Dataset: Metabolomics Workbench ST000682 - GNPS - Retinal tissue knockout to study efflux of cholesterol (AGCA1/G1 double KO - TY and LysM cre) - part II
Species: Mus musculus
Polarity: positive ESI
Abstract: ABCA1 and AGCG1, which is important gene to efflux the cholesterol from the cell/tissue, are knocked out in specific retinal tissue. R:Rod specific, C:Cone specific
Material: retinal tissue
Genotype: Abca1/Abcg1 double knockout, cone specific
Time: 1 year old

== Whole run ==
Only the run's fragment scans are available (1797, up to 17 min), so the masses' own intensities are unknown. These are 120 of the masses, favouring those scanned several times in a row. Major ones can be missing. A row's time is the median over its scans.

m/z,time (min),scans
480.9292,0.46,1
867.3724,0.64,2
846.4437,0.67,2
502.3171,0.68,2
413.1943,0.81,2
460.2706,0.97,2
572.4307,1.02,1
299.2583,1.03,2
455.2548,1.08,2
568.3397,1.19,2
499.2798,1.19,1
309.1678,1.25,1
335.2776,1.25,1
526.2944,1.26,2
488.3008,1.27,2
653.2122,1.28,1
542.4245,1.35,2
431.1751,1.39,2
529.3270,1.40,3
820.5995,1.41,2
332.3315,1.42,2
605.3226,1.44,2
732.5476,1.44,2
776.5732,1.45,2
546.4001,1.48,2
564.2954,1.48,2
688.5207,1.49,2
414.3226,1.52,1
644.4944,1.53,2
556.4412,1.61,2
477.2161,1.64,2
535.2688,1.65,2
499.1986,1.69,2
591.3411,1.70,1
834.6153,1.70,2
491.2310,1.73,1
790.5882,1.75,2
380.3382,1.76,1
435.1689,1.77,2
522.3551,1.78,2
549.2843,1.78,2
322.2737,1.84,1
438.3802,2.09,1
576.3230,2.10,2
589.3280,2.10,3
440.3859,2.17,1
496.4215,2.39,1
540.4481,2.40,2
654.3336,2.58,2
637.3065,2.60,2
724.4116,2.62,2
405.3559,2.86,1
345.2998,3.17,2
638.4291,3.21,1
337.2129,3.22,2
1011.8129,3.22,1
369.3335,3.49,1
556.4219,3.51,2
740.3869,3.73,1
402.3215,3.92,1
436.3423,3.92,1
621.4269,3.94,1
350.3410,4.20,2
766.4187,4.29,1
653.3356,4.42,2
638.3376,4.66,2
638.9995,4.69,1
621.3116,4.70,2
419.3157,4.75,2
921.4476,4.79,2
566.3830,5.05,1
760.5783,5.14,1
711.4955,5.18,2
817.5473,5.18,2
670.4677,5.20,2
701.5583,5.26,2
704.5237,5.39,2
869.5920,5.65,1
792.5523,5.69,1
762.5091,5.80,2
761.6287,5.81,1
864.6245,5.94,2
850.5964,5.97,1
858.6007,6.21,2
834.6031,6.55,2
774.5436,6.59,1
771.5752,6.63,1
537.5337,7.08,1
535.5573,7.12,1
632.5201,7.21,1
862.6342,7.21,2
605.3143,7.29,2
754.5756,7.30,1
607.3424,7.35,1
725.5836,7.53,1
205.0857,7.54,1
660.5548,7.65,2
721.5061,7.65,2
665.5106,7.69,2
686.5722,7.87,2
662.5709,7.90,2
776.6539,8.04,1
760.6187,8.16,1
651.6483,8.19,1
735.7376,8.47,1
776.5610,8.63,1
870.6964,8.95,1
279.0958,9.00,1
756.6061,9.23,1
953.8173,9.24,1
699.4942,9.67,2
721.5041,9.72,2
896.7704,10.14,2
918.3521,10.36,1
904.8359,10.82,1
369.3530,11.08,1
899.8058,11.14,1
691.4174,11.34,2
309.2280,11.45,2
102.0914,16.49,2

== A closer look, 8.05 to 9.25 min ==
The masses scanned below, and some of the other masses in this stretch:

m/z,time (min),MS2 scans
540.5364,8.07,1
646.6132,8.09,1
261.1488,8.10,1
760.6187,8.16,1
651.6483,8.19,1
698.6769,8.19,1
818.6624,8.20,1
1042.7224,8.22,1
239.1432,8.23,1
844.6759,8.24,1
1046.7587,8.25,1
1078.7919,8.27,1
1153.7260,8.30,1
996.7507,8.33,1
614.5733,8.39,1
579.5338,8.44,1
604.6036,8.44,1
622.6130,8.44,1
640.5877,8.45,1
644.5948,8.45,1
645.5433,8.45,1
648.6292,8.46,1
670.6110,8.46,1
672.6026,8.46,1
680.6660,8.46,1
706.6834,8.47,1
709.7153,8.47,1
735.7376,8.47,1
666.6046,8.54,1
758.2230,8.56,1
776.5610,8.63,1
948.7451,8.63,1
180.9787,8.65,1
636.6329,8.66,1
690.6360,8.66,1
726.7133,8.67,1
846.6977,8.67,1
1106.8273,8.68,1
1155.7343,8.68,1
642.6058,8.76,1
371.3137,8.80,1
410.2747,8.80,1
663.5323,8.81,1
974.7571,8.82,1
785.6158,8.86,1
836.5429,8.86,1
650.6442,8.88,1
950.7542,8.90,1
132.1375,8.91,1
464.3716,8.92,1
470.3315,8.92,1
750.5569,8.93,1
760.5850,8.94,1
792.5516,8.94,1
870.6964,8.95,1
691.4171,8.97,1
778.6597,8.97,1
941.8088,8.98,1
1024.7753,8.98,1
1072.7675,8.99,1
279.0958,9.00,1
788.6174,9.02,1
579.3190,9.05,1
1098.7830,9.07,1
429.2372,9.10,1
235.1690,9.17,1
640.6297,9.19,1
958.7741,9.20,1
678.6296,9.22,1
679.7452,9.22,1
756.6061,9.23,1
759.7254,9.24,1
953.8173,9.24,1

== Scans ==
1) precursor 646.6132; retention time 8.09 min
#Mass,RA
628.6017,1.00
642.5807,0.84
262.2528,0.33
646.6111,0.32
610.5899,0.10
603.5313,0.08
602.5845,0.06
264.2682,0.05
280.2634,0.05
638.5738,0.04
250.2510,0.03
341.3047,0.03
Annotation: Tentatively the lipid Cer 42:3;O2 (C42H79NO3, [M+H]+). (p = 0.60).
Peak assignments:
  262.2528: C18H32N+
  264.2682: C18H34N+
  280.2634: C18H34NO+
  602.5845: C40H76NO2+ (loss of C2H4O)
  610.5899: C42H76NO+ (loss of 2 H2O)
  628.6017: C42H78NO2+ (loss of H2O)
  646.6111: precursor

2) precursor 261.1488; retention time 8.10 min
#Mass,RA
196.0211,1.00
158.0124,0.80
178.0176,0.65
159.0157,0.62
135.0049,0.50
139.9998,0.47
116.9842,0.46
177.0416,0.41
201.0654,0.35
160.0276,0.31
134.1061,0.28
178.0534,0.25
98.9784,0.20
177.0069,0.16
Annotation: The ion is C16H21O3+. Another ion of the same compound would help confirm this. Some main peaks are unassigned, so the spectrum may be mixed.

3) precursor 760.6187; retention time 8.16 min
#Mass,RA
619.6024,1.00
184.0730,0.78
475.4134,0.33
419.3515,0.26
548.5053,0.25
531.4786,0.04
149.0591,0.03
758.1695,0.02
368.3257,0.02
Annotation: Best ion formula, uncertain: C43H87NO7P+. A better scan would help confirm this. (p = 0.90).
Peak assignments:
  184.0730: C5H15NO4P+
  548.5053: C35H66NO3+
  619.6024: C41H79O3+ (loss of C2H8NO4P)

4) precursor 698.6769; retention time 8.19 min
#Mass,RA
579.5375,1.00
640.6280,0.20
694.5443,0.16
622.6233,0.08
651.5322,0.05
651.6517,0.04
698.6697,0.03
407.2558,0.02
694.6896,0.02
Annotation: Reads as inorganic or metal-containing ion. (p = 0.65)

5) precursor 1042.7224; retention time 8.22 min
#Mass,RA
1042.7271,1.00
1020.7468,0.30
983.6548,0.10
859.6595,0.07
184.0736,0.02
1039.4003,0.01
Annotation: The ion is C62H102NNaO8P+.

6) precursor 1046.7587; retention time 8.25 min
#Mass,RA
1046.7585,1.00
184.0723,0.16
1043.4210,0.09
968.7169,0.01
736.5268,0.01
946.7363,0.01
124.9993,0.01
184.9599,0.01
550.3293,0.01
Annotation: Ion C64H105NO8P+, likely [M+H]+ of C64H104NO8P; structure open. (p = 0.79).
Peak assignments:
  124.9993: C2H6O4P+
  184.0723: C5H15NO4P+
  946.7363: C60H101NO5P+ (loss of C4H4O3)
  1046.7585: precursor

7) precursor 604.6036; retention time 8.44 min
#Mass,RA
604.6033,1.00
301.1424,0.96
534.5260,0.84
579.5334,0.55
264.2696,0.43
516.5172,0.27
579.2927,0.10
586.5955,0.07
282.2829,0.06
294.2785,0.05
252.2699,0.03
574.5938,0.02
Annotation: Best ion formula, uncertain: C40H78NO2+.

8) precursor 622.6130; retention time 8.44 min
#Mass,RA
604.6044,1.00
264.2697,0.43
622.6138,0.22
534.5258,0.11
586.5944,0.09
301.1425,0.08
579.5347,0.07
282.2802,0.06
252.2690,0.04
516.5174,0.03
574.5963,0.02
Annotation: Fragments are those of a ceramide. Mass fits Cer 18:1;O2/22:0, C40H79NO3, as [M+H]+. Double-bond positions are not determined.
Peak assignments:
  264.2697: C18H34N+
  282.2802: C18H36NO+
  534.5258: C35H68NO2+ (loss of C5H12O)
  586.5944: C40H76NO+ (loss of 2 H2O)
  604.6044: C40H78NO2+ (loss of H2O)
  622.6138: precursor

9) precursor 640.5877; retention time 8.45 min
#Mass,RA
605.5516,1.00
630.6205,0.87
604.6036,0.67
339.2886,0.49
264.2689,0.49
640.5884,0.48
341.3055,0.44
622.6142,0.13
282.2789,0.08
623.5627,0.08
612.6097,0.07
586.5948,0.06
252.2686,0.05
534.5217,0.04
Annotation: The ion is C39H78NO5+. (p = 1.00).
Peak assignments:
  252.2686: C17H34N+
  264.2689: C18H34N+
  282.2789: C18H36NO+
  339.2886: C21H39O3+
  341.3055: C21H41O3+
  534.5217: C35H68NO2+ (loss of C4H10O3)
  605.5516: C39H73O4+ (loss of H2O + NH3)
  623.5627: C39H75O5+ (loss of NH3)
  640.5884: precursor

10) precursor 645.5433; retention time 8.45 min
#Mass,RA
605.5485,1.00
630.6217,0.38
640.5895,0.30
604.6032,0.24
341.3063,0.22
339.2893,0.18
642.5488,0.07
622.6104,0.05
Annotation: Ion C39H74NaO5+, likely [M+Na]+ of C39H74O5; structure open. (p = 0.98).
Peak assignments:
  339.2893: C21H39O3+
  341.3063: C21H41O3+

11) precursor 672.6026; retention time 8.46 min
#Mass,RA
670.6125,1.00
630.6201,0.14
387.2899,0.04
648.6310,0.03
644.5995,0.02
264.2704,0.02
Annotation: Reads as inorganic or metal-containing ion. (p = 0.65)

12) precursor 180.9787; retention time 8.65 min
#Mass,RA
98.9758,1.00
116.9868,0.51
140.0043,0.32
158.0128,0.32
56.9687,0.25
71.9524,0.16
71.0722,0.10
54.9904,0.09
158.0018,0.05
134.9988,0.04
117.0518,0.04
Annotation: Reads as calcium adduct ion (CaC4H6O4Na+). (p = 0.73)

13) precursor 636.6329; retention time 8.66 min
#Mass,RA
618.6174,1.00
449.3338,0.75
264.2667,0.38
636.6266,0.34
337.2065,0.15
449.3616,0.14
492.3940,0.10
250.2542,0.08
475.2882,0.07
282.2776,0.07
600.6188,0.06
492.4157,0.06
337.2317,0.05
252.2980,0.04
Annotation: The fragments point to ceramide: Cer 18:1;O2/23:0, C41H81NO3, [M+H]+.
Peak assignments:
  250.2542: C17H32N+
  282.2776: C18H36NO+
  618.6174: C41H80NO2+ (loss of H2O)
  636.6266: precursor

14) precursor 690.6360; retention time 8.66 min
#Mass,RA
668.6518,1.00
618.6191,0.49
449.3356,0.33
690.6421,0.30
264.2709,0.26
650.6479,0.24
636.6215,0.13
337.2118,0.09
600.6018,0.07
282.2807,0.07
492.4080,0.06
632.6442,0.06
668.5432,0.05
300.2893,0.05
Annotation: Best ion formula, uncertain: C42H85NNaO4+. Another ion of the same compound would help confirm this.

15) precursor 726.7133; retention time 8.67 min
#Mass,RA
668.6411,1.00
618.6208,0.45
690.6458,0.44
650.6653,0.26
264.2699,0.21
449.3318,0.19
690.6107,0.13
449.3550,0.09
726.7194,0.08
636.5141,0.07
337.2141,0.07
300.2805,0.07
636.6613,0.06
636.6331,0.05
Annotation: Best ion formula, uncertain: C49H92NO2+.

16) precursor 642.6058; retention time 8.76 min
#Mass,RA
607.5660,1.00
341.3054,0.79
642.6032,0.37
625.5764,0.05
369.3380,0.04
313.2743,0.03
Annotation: The fragments point to diacylglycerol: DG 18:0_18:0, C39H76O5, [M+NH4]+.
Peak assignments:
  341.3054: C21H41O3+
  607.5660: C39H75O4+ (loss of H2O + NH3)
  625.5764: C39H77O5+ (loss of NH3)
  642.6032: precursor

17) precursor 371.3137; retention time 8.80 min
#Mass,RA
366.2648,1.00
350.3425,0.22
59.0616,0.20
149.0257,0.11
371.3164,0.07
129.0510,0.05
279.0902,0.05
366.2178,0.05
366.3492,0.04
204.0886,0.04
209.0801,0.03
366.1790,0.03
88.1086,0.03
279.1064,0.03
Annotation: Best ion formula, uncertain: C22H43O4+. Some main peaks are unassigned, so the spectrum may be mixed.

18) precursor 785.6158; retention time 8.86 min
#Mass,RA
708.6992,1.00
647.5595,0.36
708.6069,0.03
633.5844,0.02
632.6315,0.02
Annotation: Best ion formula, uncertain: C44H86N2O7P+. A better scan would help confirm this. Some main peaks are unassigned, so the spectrum may be mixed.

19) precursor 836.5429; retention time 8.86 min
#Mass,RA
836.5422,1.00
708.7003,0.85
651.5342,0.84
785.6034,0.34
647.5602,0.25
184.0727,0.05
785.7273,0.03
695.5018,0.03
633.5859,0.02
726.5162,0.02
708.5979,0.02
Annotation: Fragments are those of a phosphatidylserine. Mass fits PS 40:6, C46H78NO10P, as [M+H]+.
Peak assignments:
  647.5602: C41H75O5+ (loss of C5H4NO5P)
  836.5422: precursor

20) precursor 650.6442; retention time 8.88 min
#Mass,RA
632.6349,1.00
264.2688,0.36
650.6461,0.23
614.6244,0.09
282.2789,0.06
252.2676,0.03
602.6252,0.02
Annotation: Level 3: Cer 18:1;O2/24:0 | C42H83NO3 | [M+H]+.
Peak assignments:
  264.2688: C18H34N+
  282.2789: C18H36NO+
  614.6244: C42H80NO+ (loss of 2 H2O)
  632.6349: C42H82NO2+ (loss of H2O)
  650.6461: precursor

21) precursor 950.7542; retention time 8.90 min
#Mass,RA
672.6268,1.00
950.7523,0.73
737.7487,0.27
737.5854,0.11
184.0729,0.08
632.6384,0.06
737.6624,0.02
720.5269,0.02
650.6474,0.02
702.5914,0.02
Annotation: Tentatively the lipid PC 48:4 (C56H104NO8P, [M+H]+). (p = 0.63).
Peak assignments:
  184.0729: C5H15NO4P+
  672.6268: C44H82NO3+
  737.5854: C44H82O6P+
  950.7523: precursor

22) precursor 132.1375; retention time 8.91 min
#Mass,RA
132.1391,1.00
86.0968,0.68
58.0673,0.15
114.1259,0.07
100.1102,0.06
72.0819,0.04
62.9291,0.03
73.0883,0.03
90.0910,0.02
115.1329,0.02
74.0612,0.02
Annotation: Ion C7H18NO+, likely [M+H]+ of C7H17NO; structure open. (p = 0.90).
Peak assignments:
  86.0968: C5H12N+ (loss of C2H6O)
  132.1391: precursor

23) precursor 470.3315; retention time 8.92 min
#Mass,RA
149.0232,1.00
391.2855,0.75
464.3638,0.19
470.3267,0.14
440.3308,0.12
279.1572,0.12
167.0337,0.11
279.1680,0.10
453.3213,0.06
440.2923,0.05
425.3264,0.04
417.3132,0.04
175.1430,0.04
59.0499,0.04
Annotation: Formula candidates: C26H48NO4S+, score 0.11.

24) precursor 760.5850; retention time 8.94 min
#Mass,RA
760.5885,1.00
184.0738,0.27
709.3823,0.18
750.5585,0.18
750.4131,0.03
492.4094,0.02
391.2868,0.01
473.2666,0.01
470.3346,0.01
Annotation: phosphatidylcholine; PC 34:1; C42H82NO8P; [M+H]+.
Peak assignments:
  184.0738: C5H15NO4P+
  760.5885: precursor

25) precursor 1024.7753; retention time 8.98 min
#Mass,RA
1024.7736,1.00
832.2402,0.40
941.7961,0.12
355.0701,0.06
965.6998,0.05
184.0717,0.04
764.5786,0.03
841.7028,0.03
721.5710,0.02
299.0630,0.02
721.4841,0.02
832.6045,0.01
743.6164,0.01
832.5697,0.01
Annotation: Best ion formula, uncertain: C60H108NNaO8P+. Another ion of the same compound would help confirm this.

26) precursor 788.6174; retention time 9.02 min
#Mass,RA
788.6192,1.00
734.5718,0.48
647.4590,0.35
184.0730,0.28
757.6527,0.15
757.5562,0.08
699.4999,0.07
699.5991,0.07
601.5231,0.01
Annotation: [M+H]+ of PC 36:1, C44H86NO8P (rule-based lipid annotation).
Peak assignments:
  184.0730: C5H15NO4P+
  734.5718: C40H81NO8P+ (loss of C4H6)
  788.6192: precursor

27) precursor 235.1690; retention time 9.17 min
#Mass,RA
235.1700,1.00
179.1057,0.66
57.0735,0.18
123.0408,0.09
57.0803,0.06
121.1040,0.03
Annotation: Ion C15H23O2+, likely [M+H]+ of C15H22O2; structure open. A better scan would help confirm this. (p = 0.92).
Chance of each structure for C15H22O2 [M+H]+:
  3,5-Ditert-butyl-4-hydroxybenzaldehyde, CC(C)(C)c1cc(C=O)cc(C(C)(C)C)c1O, p=46%
  3,5-Di-tert-butylsalicylaldehyde, CC(C)(C)c1cc(C=O)c(O)c(C(C)(C)C)c1, p=16%
  3,5-Di-tert-butylbenzoic acid, CC(C)(C)c1cc(C(=O)O)cc(C(C)(C)C)c1, p=3%
  something else, p=35%
Peak assignments:
  179.1057: C11H15O2+ (loss of C4H8)
  235.1700: precursor

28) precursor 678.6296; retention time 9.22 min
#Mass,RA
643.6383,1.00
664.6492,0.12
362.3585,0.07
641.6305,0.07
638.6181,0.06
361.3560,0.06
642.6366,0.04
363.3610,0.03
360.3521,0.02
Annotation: Reads as inorganic or metal-containing ion. (p = 0.65)

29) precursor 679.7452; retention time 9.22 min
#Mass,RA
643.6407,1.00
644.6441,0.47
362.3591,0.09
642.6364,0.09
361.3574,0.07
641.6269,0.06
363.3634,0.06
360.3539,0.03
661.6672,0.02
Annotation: Reads as inorganic or metal-containing ion. (p = 0.65)

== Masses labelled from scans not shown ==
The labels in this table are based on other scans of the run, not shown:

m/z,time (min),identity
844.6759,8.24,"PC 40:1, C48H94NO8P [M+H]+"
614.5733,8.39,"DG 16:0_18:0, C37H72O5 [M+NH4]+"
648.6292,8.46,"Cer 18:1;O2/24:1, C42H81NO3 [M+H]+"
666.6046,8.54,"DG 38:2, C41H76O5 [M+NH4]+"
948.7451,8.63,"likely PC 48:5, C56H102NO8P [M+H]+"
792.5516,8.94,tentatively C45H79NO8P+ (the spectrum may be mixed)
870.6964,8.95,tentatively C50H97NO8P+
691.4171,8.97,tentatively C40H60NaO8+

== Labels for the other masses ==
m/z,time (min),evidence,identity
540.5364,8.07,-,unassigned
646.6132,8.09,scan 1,"tentatively Cer 42:3;O2, C42H79NO3 [M+H]+"
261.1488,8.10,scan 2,probably C16H21O3+ (the spectrum may be mixed)
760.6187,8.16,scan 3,tentatively C43H87NO7P+
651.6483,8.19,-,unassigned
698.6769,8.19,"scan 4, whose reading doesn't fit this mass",unassigned
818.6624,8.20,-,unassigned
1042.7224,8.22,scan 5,probably C62H102NNaO8P+
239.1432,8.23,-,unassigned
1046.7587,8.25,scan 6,probably C64H104NO8P [M+H]+
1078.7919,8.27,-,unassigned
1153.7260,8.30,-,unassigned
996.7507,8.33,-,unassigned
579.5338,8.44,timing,probably [M+H-H2O]+ of the molecule that gives 614.5733 (DG 16:0_18:0)
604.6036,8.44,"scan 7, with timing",probably [M+H-H2O]+ of the molecule that gives 622.6130 (Cer 18:1;O2/22:0)
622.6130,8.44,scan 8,"Cer 18:1;O2/22:0, C40H79NO3 [M+H]+"
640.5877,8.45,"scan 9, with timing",probably [M+NH4]+ of the molecule that gives 645.5433 (C39H74O5)
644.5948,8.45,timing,probably [M+Na]+ of the molecule that gives 622.6130 (Cer 18:1;O2/22:0)
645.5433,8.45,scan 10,probably C39H74O5 [M+Na]+
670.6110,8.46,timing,probably [M+Na]+ of the molecule that gives 648.6292 (Cer 18:1;O2/24:1)
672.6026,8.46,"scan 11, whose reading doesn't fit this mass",unassigned
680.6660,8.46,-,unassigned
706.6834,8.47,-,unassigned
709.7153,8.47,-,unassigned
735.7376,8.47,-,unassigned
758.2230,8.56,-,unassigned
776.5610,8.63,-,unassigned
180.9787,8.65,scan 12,probably a calcium adduct ion
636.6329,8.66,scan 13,"Cer 18:1;O2/23:0, C41H81NO3 [M+H]+"
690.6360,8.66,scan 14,tentatively C42H85NNaO4+
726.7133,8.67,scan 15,tentatively C49H92NO2+
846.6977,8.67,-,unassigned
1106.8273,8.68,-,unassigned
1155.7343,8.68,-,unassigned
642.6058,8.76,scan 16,"DG 18:0_18:0, C39H76O5 [M+NH4]+"
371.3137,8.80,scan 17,tentatively C22H43O4+ (the spectrum may be mixed)
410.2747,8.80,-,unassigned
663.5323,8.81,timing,probably [M+K]+ of the molecule that gives 642.6058 (DG 18:0_18:0)
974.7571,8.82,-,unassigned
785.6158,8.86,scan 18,tentatively C44H86N2O7P+ (the spectrum may be mixed)
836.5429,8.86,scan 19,"PS 40:6, C46H78NO10P [M+H]+"
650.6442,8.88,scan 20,"Cer 18:1;O2/24:0, C42H83NO3 [M+H]+"
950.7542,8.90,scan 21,"tentatively PC 48:4, C56H104NO8P [M+H]+"
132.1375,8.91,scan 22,probably C7H17NO [M+H]+
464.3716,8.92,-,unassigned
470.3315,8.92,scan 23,unassigned
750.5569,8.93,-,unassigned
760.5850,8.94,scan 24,"PC 34:1, C42H82NO8P [M+H]+"
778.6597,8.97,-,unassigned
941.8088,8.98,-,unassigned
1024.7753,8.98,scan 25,tentatively C60H108NNaO8P+
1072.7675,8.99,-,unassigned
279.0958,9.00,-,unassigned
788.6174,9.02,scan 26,"PC 36:1, C44H86NO8P [M+H]+"
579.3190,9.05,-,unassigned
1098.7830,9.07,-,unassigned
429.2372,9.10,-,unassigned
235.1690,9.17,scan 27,probably C15H22O2 [M+H]+
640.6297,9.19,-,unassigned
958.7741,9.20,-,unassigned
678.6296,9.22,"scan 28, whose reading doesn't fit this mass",unassigned
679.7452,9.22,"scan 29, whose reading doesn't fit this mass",unassigned
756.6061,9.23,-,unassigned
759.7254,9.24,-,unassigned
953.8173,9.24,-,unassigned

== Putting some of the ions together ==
- At 8.39 min, 2 masses probably come from one molecule, DG 16:0_18:0 (C37H72O5): 614.5733 [M+NH4]+ and 579.5338 [M+H-H2O]+.
- At 8.44 min, 3 masses probably come from one molecule, Cer 18:1;O2/22:0 (C40H79NO3): 622.6130 [M+H]+, 644.5948 [M+Na]+ and 604.6036 [M+H-H2O]+.
- At 8.45 min, 2 masses probably come from one molecule, C39H74O5: 645.5433 [M+Na]+ and 640.5877 [M+NH4]+.
- At 8.46 min, 2 masses probably come from one molecule, Cer 18:1;O2/24:1 (C42H81NO3): 648.6292 [M+H]+ and 670.6110 [M+Na]+.
- At 8.76 min, 2 masses probably come from one molecule, DG 18:0_18:0 (C39H76O5): 642.6058 [M+NH4]+ and 663.5323 [M+K]+.